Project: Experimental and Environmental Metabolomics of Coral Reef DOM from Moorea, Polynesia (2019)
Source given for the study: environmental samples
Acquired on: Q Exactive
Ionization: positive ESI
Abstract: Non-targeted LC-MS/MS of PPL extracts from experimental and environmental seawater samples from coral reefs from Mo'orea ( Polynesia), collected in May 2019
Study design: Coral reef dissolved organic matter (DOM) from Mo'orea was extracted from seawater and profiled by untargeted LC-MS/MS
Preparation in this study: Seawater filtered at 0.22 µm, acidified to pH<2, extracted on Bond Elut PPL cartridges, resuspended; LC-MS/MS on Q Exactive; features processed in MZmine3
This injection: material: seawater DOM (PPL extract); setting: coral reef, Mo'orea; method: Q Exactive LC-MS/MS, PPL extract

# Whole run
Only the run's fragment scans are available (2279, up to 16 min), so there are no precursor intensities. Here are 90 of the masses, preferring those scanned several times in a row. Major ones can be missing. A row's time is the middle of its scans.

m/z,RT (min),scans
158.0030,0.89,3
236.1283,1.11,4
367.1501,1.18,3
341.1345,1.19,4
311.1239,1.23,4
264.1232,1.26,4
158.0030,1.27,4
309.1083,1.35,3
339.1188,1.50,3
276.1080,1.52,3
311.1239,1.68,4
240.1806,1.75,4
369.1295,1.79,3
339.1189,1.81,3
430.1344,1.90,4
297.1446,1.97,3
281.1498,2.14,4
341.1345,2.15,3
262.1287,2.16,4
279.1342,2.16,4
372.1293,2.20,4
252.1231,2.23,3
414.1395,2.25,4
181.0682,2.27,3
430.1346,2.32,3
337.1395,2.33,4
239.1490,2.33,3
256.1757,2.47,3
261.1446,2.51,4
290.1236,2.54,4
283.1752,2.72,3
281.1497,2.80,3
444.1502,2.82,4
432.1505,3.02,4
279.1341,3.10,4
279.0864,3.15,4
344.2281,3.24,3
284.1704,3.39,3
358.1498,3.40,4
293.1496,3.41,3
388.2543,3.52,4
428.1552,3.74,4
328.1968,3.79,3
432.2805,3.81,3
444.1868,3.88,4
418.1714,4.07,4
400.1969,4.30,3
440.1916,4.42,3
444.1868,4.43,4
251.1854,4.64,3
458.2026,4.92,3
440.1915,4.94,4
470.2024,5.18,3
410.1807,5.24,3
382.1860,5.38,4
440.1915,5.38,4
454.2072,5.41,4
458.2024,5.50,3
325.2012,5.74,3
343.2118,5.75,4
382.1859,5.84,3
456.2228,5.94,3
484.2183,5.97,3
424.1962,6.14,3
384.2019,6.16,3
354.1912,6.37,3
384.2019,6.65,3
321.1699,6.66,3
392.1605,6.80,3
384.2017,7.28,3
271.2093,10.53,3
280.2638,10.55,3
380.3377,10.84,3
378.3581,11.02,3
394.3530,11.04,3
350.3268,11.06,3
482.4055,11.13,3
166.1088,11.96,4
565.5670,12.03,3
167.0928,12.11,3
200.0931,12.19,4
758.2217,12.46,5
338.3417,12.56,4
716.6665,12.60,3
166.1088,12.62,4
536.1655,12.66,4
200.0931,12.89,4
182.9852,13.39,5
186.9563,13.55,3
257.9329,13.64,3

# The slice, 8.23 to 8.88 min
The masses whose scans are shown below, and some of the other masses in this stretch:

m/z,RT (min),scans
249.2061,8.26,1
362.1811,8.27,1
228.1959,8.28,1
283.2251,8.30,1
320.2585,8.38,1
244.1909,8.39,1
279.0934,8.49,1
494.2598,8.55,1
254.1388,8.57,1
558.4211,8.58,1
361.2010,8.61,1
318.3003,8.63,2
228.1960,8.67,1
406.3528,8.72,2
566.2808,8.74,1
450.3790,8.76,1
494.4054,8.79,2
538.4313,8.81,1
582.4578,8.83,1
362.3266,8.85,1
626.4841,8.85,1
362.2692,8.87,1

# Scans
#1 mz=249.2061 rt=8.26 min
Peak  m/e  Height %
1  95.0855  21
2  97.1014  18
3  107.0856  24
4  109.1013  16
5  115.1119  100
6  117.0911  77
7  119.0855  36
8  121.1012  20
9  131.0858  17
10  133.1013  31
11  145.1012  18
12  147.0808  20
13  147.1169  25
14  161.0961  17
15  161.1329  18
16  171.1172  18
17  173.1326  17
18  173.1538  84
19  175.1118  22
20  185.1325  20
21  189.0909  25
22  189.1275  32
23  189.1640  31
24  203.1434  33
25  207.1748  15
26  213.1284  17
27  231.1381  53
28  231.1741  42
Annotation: Ion C13H29O4+, likely [M+H]+ of C13H28O4; structure open.

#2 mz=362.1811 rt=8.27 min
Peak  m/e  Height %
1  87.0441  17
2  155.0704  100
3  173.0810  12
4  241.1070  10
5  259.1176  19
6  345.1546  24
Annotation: [M+NH4]+ of C16H24O8; best candidate, uncertain: CC1CC(=O)OC(C)CC(=O)OC(C)CC(=O)OC(C)CC(=O)O1. (p = 0.60).
Ranked candidates for C16H24O8 [M+NH4]+:
- CC1CC(=O)OC(C)CC(=O)OC(C)CC(=O)OC(C)CC(=O)O1 (60%)
- something else (40%)
Peaks:
- 345.1546: C16H25O8+
- 259.1176: C12H19O6+
- 241.1070: C12H17O5+
- 173.0810: C8H13O4+
- 155.0704: C8H11O3+
- 87.0441: C4H7O2+

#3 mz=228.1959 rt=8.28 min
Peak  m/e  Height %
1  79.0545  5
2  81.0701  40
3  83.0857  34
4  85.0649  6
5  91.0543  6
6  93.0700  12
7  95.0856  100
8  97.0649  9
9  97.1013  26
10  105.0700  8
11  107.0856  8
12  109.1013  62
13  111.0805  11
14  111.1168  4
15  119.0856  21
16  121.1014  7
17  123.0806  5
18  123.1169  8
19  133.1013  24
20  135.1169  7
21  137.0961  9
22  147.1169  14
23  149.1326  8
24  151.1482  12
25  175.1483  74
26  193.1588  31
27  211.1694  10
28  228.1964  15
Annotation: The ion is C13H26NO2+. (p = 1.00). Class: Fatty Acyls.
Peaks:
- 228.1964: C13H26NO2+ (precursor)
- 211.1694: C13H23O2+
- 193.1588: C13H21O+
- 175.1483: C13H19+
- 151.1482: C11H19+
- 149.1326: C11H17+
- 147.1169: C11H15+
- 135.1169: C10H15+
- 133.1013: C10H13+
- 123.1169: C9H15+
- 123.0806: C8H11O+
- 121.1014: C9H13+
- 119.0856: C9H11+
- 111.1168: C8H15+
- 111.0805: C7H11O+
- 109.1013: C8H13+
- 107.0856: C8H11+
- 105.0700: C8H9+
- 97.1013: C7H13+
- 97.0649: C6H9O+
- 95.0856: C7H11+
- 93.0700: C7H9+
- 91.0543: C7H7+
- 85.0649: C5H9O+
- 83.0857: C6H11+
- 81.0701: C6H9+
- 79.0545: C6H7+

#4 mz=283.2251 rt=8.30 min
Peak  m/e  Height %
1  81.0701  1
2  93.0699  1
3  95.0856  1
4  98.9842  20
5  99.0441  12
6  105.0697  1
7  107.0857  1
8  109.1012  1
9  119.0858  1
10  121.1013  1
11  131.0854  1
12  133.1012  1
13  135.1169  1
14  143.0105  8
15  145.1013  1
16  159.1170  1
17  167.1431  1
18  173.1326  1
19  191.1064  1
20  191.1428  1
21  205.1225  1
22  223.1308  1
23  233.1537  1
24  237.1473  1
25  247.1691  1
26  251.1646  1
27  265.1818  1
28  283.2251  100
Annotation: Low-mass fragments fit 135.1169 C10H15+, 107.0857 C8H11+, 99.0441 C5H7O2+.

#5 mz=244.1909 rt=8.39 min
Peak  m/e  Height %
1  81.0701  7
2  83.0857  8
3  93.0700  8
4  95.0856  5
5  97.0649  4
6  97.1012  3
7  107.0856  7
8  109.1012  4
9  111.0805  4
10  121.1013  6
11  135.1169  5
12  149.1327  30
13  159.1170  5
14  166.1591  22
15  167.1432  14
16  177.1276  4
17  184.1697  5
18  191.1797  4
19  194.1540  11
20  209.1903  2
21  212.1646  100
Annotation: Ion C13H26NO3+, likely [M+H]+ of C13H25NO3; structure open. (p = 1.00). Class: Fatty Acyls.
Peaks:
- 212.1646: C12H22NO2+
- 194.1540: C12H20NO+
- 184.1697: C11H22NO+
- 167.1432: C11H19O+
- 166.1591: C11H20N+
- 159.1170: C12H15+
- 149.1327: C11H17+
- 135.1169: C10H15+
- 121.1013: C9H13+
- 111.0805: C7H11O+
- 109.1012: C8H13+
- 107.0856: C8H11+
- 95.0856: C7H11+
- 93.0700: C7H9+
- 83.0857: C6H11+
- 81.0701: C6H9+

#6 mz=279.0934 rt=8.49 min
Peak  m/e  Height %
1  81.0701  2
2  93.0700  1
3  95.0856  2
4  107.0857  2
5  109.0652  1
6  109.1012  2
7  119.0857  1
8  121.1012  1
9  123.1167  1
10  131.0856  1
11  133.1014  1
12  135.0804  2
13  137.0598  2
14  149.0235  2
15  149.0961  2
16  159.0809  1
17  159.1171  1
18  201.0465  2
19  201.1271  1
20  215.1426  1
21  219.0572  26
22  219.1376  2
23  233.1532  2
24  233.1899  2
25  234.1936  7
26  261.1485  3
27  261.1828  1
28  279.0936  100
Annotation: Best ion formula, uncertain: C18H16OP+.

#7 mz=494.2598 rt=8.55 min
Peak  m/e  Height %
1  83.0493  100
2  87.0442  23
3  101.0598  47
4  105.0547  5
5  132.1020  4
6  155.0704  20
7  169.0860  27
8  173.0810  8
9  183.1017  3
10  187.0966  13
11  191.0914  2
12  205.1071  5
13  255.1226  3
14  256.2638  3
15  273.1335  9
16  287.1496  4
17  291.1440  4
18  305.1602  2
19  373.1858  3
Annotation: Ion C22H40NO11+, likely [M+NH4]+ of C22H36O11; structure open. (p = 0.99). Class: Carboxylic acids and derivatives.
Peaks:
- 287.1496: C14H23O6+
- 273.1335: C13H21O6+
- 205.1071: C9H17O5+
- 187.0966: C9H15O4+
- 173.0810: C8H13O4+
- 169.0860: C9H13O3+
- 155.0704: C8H11O3+
- 105.0547: C4H9O3+
- 101.0598: C5H9O2+
- 87.0442: C4H7O2+
- 83.0493: C5H7O+

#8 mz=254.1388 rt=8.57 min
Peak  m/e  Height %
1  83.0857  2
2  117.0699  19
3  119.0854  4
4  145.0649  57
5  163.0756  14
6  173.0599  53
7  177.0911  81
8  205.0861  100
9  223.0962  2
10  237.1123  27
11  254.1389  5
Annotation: The ion is C13H20NO4+. (p = 1.00).
Peaks:
- 254.1389: C13H20NO4+ (precursor)
- 237.1123: C13H17O4+
- 205.0861: C12H13O3+
- 177.0911: C11H13O2+
- 173.0599: C11H9O2+
- 163.0756: C10H11O2+
- 145.0649: C10H9O+
- 119.0854: C9H11+
- 117.0699: C9H9+

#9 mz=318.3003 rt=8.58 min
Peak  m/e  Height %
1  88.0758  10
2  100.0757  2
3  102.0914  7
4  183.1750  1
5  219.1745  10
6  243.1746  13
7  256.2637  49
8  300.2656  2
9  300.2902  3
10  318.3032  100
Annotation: Formula candidates: C18H40NO3+, score 0.86. Under C18H40NO3+: peaks explained: 300.2902 C18H38NO2+, 256.2637 C16H34NO+, 102.0914 C5H12NO+, 88.0758 C4H10NO+.

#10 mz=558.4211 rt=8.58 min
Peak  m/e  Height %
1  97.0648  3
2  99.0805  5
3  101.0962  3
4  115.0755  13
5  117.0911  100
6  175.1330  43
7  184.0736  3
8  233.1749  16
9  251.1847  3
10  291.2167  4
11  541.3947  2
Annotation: [M+NH4]+ of C27H56O10; best candidate, uncertain: PPG (9), CC(O)COC(C)COC(C)COC(C)COC(C)COC(C)COC(C)COC(C)COC(C)CO. (p = 0.67). Class: Organooxygen compounds.
Ranked candidates for C27H56O10 [M+NH4]+:
- PPG (9), CC(O)COC(C)COC(C)COC(C)COC(C)COC(C)COC(C)COC(C)COC(C)CO (67%)
- something else (33%)
Peaks:
- 233.1749: C12H25O4+
- 175.1330: C9H19O3+
- 117.0911: C6H13O2+
- 115.0755: C6H11O2+
- 99.0805: C6H11O+

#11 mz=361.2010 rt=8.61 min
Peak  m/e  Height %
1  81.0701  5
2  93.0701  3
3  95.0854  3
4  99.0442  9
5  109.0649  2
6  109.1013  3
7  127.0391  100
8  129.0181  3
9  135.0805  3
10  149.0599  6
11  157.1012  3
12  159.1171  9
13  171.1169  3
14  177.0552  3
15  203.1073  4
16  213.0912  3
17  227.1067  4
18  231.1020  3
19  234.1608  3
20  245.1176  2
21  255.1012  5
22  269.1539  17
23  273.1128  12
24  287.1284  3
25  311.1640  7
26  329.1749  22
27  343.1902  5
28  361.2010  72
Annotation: The ion is C21H29O5+. (p = 0.98).
Peaks:
- 361.2010: C21H29O5+ (precursor)
- 343.1902: C21H27O4+
- 329.1749: C20H25O4+
- 311.1640: C20H23O3+
- 273.1128: C16H17O4+
- 269.1539: C18H21O2+
- 227.1067: C15H15O2+
- 159.1171: C12H15+
- 149.0599: C9H9O2+
- 127.0391: C6H7O3+
- 99.0442: C5H7O2+
- 81.0701: C6H9+

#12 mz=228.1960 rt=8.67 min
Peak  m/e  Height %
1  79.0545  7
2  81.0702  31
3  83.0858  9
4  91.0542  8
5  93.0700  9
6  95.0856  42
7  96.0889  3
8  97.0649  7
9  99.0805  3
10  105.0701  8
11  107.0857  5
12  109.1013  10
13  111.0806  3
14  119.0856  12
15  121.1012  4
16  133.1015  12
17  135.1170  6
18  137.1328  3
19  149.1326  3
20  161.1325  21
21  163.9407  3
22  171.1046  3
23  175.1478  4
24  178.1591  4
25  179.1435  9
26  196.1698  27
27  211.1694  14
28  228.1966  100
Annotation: Ion C13H26NO2+, likely [M+H]+ of C13H25NO2; structure open. (p = 0.89).
Peaks:
- 228.1966: C13H26NO2+ (precursor)
- 211.1694: C13H23O2+
- 196.1698: C12H22NO+
- 179.1435: C12H19O+
- 178.1591: C12H20N+
- 175.1478: C13H19+
- 161.1325: C12H17+
- 149.1326: C11H17+
- 137.1328: C10H17+
- 135.1170: C10H15+
- 133.1015: C10H13+
- 121.1012: C9H13+
- 119.0856: C9H11+
- 111.0806: C7H11O+
- 109.1013: C8H13+
- 107.0857: C8H11+
- 105.0701: C8H9+
- 99.0805: C6H11O+
- 97.0649: C6H9O+
- 95.0856: C7H11+
- 93.0700: C7H9+
- 91.0542: C7H7+
- 83.0858: C6H11+
- 81.0702: C6H9+
- 79.0545: C6H7+

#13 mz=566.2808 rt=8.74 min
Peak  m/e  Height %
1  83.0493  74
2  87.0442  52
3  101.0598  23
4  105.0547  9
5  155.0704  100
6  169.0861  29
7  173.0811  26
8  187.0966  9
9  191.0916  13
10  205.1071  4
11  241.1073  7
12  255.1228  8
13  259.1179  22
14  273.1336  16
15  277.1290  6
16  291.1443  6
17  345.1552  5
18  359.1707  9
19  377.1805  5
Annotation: Ion C25H44NO13+, likely [M+NH4]+ of C25H40O13; structure open. (p = 1.00). Class: Carboxylic acids and derivatives.
Peaks:
- 377.1805: C17H29O9+
- 359.1707: C17H27O8+
- 345.1552: C16H25O8+
- 291.1443: C13H23O7+
- 277.1290: C12H21O7+
- 273.1336: C13H21O6+
- 259.1179: C12H19O6+
- 255.1228: C13H19O5+
- 241.1073: C12H17O5+
- 205.1071: C9H17O5+
- 191.0916: C8H15O5+
- 187.0966: C9H15O4+
- 173.0811: C8H13O4+
- 169.0861: C9H13O3+
- 155.0704: C8H11O3+
- 105.0547: C4H9O3+
- 101.0598: C5H9O2+
- 87.0442: C4H7O2+
- 83.0493: C5H7O+

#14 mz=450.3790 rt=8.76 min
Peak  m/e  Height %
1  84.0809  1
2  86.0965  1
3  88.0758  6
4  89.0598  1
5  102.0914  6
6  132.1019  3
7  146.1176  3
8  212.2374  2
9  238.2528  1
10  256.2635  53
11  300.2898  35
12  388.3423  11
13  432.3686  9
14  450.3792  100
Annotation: Ion C24H52NO6+, likely [M+H]+ of C24H51NO6; structure open. (p = 0.96).
Ranked candidates for C24H51NO6 [M+H]+:
- CCCCCCCCCCCCN(CCOCCOCCO)CCOCCOCCO (16%)
- CCCCCCCCCCCCN(CCOCCO)CCOCCOCCOCCO (in silico) (15%)
- something else (69%)
Peaks:
- 450.3792: C24H52NO6+ (precursor)
- 432.3686: C24H50NO5+
- 388.3423: C22H46NO4+
- 300.2898: C18H38NO2+
- 256.2635: C16H34NO+
- 146.1176: C7H16NO2+
- 132.1019: C6H14NO2+
- 102.0914: C5H12NO+
- 88.0758: C4H10NO+

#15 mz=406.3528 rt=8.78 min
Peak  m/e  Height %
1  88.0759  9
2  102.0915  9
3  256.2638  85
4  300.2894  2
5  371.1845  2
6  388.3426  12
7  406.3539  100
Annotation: Likely CCCCCCCCCCCCN(CCO)CCOCCOCCOCCO or a close isomer (C22H47NO5, [M+H]+). (p = 0.72). Class: Organonitrogen compounds.
Peaks:
- 406.3539: C22H48NO5+ (precursor)
- 388.3426: C22H46NO4+
- 256.2638: C16H34NO+
- 102.0915: C5H12NO+
- 88.0759: C4H10NO+

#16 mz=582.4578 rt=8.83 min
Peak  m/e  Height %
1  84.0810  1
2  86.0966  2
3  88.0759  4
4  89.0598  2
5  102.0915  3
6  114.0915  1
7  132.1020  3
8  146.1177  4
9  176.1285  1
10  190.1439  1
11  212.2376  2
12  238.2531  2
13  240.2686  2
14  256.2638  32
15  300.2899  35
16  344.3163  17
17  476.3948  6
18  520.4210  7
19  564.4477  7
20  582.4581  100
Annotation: Best ion formula, uncertain: C30H64NO9+. This scan alone may not settle the call. (p = 0.73).
Ranked candidates for C30H63NO9 [M+H]+:
- CCCCCCCCCCCCN(CCOCCOCCO)CCOCCOCCOCCOCCOCCO (in silico) (14%)
- something else (86%)
Peaks:
- 582.4581: C30H64NO9+ (precursor)
- 564.4477: C30H62NO8+
- 520.4210: C28H58NO7+
- 476.3948: C26H54NO6+
- 344.3163: C20H42NO3+
- 300.2899: C18H38NO2+
- 256.2638: C16H34NO+
- 240.2686: C16H34N+
- 238.2531: C16H32N+
- 212.2376: C14H30N+
- 146.1177: C7H16NO2+
- 132.1020: C6H14NO2+
- 102.0915: C5H12NO+
- 89.0598: C4H9O2+
- 88.0759: C4H10NO+
- 86.0966: C5H12N+
- 84.0810: C5H10N+

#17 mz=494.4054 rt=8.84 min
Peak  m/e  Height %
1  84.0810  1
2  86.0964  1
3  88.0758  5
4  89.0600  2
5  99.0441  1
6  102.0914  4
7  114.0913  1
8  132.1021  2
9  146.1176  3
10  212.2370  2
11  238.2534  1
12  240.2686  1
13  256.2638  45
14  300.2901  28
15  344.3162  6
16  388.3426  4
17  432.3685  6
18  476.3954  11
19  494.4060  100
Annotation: Ion C26H56NO7+, likely [M+H]+ of C26H55NO7; structure open. (p = 0.84).
Ranked candidates for C26H55NO7 [M+H]+:
- CCCCCCCCCCCCN(CCOCCO)CCOCCOCCOCCOCCO (in silico) (9%)
- CCCCCCCCCCCCN(CCOCCOCCO)CCOCCOCCOCCO (in silico) (5%)
- CCCCCCCCCCCCN(CCO)CCOCCOCCOCCOCCOCCO (in silico) (3%)
- something else (83%)
Peaks:
- 494.4060: C26H56NO7+ (precursor)
- 476.3954: C26H54NO6+
- 432.3685: C24H50NO5+
- 388.3426: C22H46NO4+
- 344.3162: C20H42NO3+
- 300.2901: C18H38NO2+
- 256.2638: C16H34NO+
- 212.2370: C14H30N+
- 146.1176: C7H16NO2+
- 132.1021: C6H14NO2+
- 102.0914: C5H12NO+
- 88.0758: C4H10NO+

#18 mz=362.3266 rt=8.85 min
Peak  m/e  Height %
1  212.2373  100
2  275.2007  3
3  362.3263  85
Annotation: The ion is C20H44NO4+. (p = 0.99). Class: Organonitrogen compounds. Possibly formed in the source.
Peaks:
- 362.3263: C20H44NO4+ (precursor)
- 212.2373: C14H30N+

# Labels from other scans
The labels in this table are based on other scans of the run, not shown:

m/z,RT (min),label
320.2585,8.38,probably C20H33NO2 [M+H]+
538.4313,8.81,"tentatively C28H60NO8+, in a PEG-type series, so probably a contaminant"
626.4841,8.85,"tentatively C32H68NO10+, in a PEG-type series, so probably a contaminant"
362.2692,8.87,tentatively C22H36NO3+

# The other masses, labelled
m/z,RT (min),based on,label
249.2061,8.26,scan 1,probably C13H28O4 [M+H]+
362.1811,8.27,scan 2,"tentatively CC1CC(=O)OC(C)CC(=O)OC(C)CC(=O)OC(C)CC(=O)O1, C16H24O8 [M+NH4]+"
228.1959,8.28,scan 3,C13H26NO2+
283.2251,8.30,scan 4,unlabelled
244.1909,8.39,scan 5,probably C13H25NO3 [M+H]+
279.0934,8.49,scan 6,tentatively C18H16OP+
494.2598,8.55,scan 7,probably C22H36O11 [M+NH4]+
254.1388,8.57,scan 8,C13H20NO4+
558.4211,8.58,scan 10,"tentatively PPG (9), C27H56O10 [M+NH4]+, usually a lab contaminant"
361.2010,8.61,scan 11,C21H29O5+
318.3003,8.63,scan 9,unlabelled
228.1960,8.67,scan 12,probably C13H25NO2 [M+H]+
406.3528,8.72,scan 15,"likely CCCCCCCCCCCCN(CCO)CCOCCOCCOCCO or an isomer, C22H47NO5 [M+H]+, usually a lab contaminant"
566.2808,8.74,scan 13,probably C25H40O13 [M+NH4]+
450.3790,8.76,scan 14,"probably C24H51NO6 [M+H]+, in a PEG-type series, so probably a contaminant"
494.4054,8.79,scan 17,"probably C26H55NO7 [M+H]+, in a PEG-type series, so probably a contaminant"
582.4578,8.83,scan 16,"tentatively C30H64NO9+, in a PEG-type series, so probably a contaminant"
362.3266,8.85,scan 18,"C20H44NO4+, in a PEG-type series, so probably a contaminant"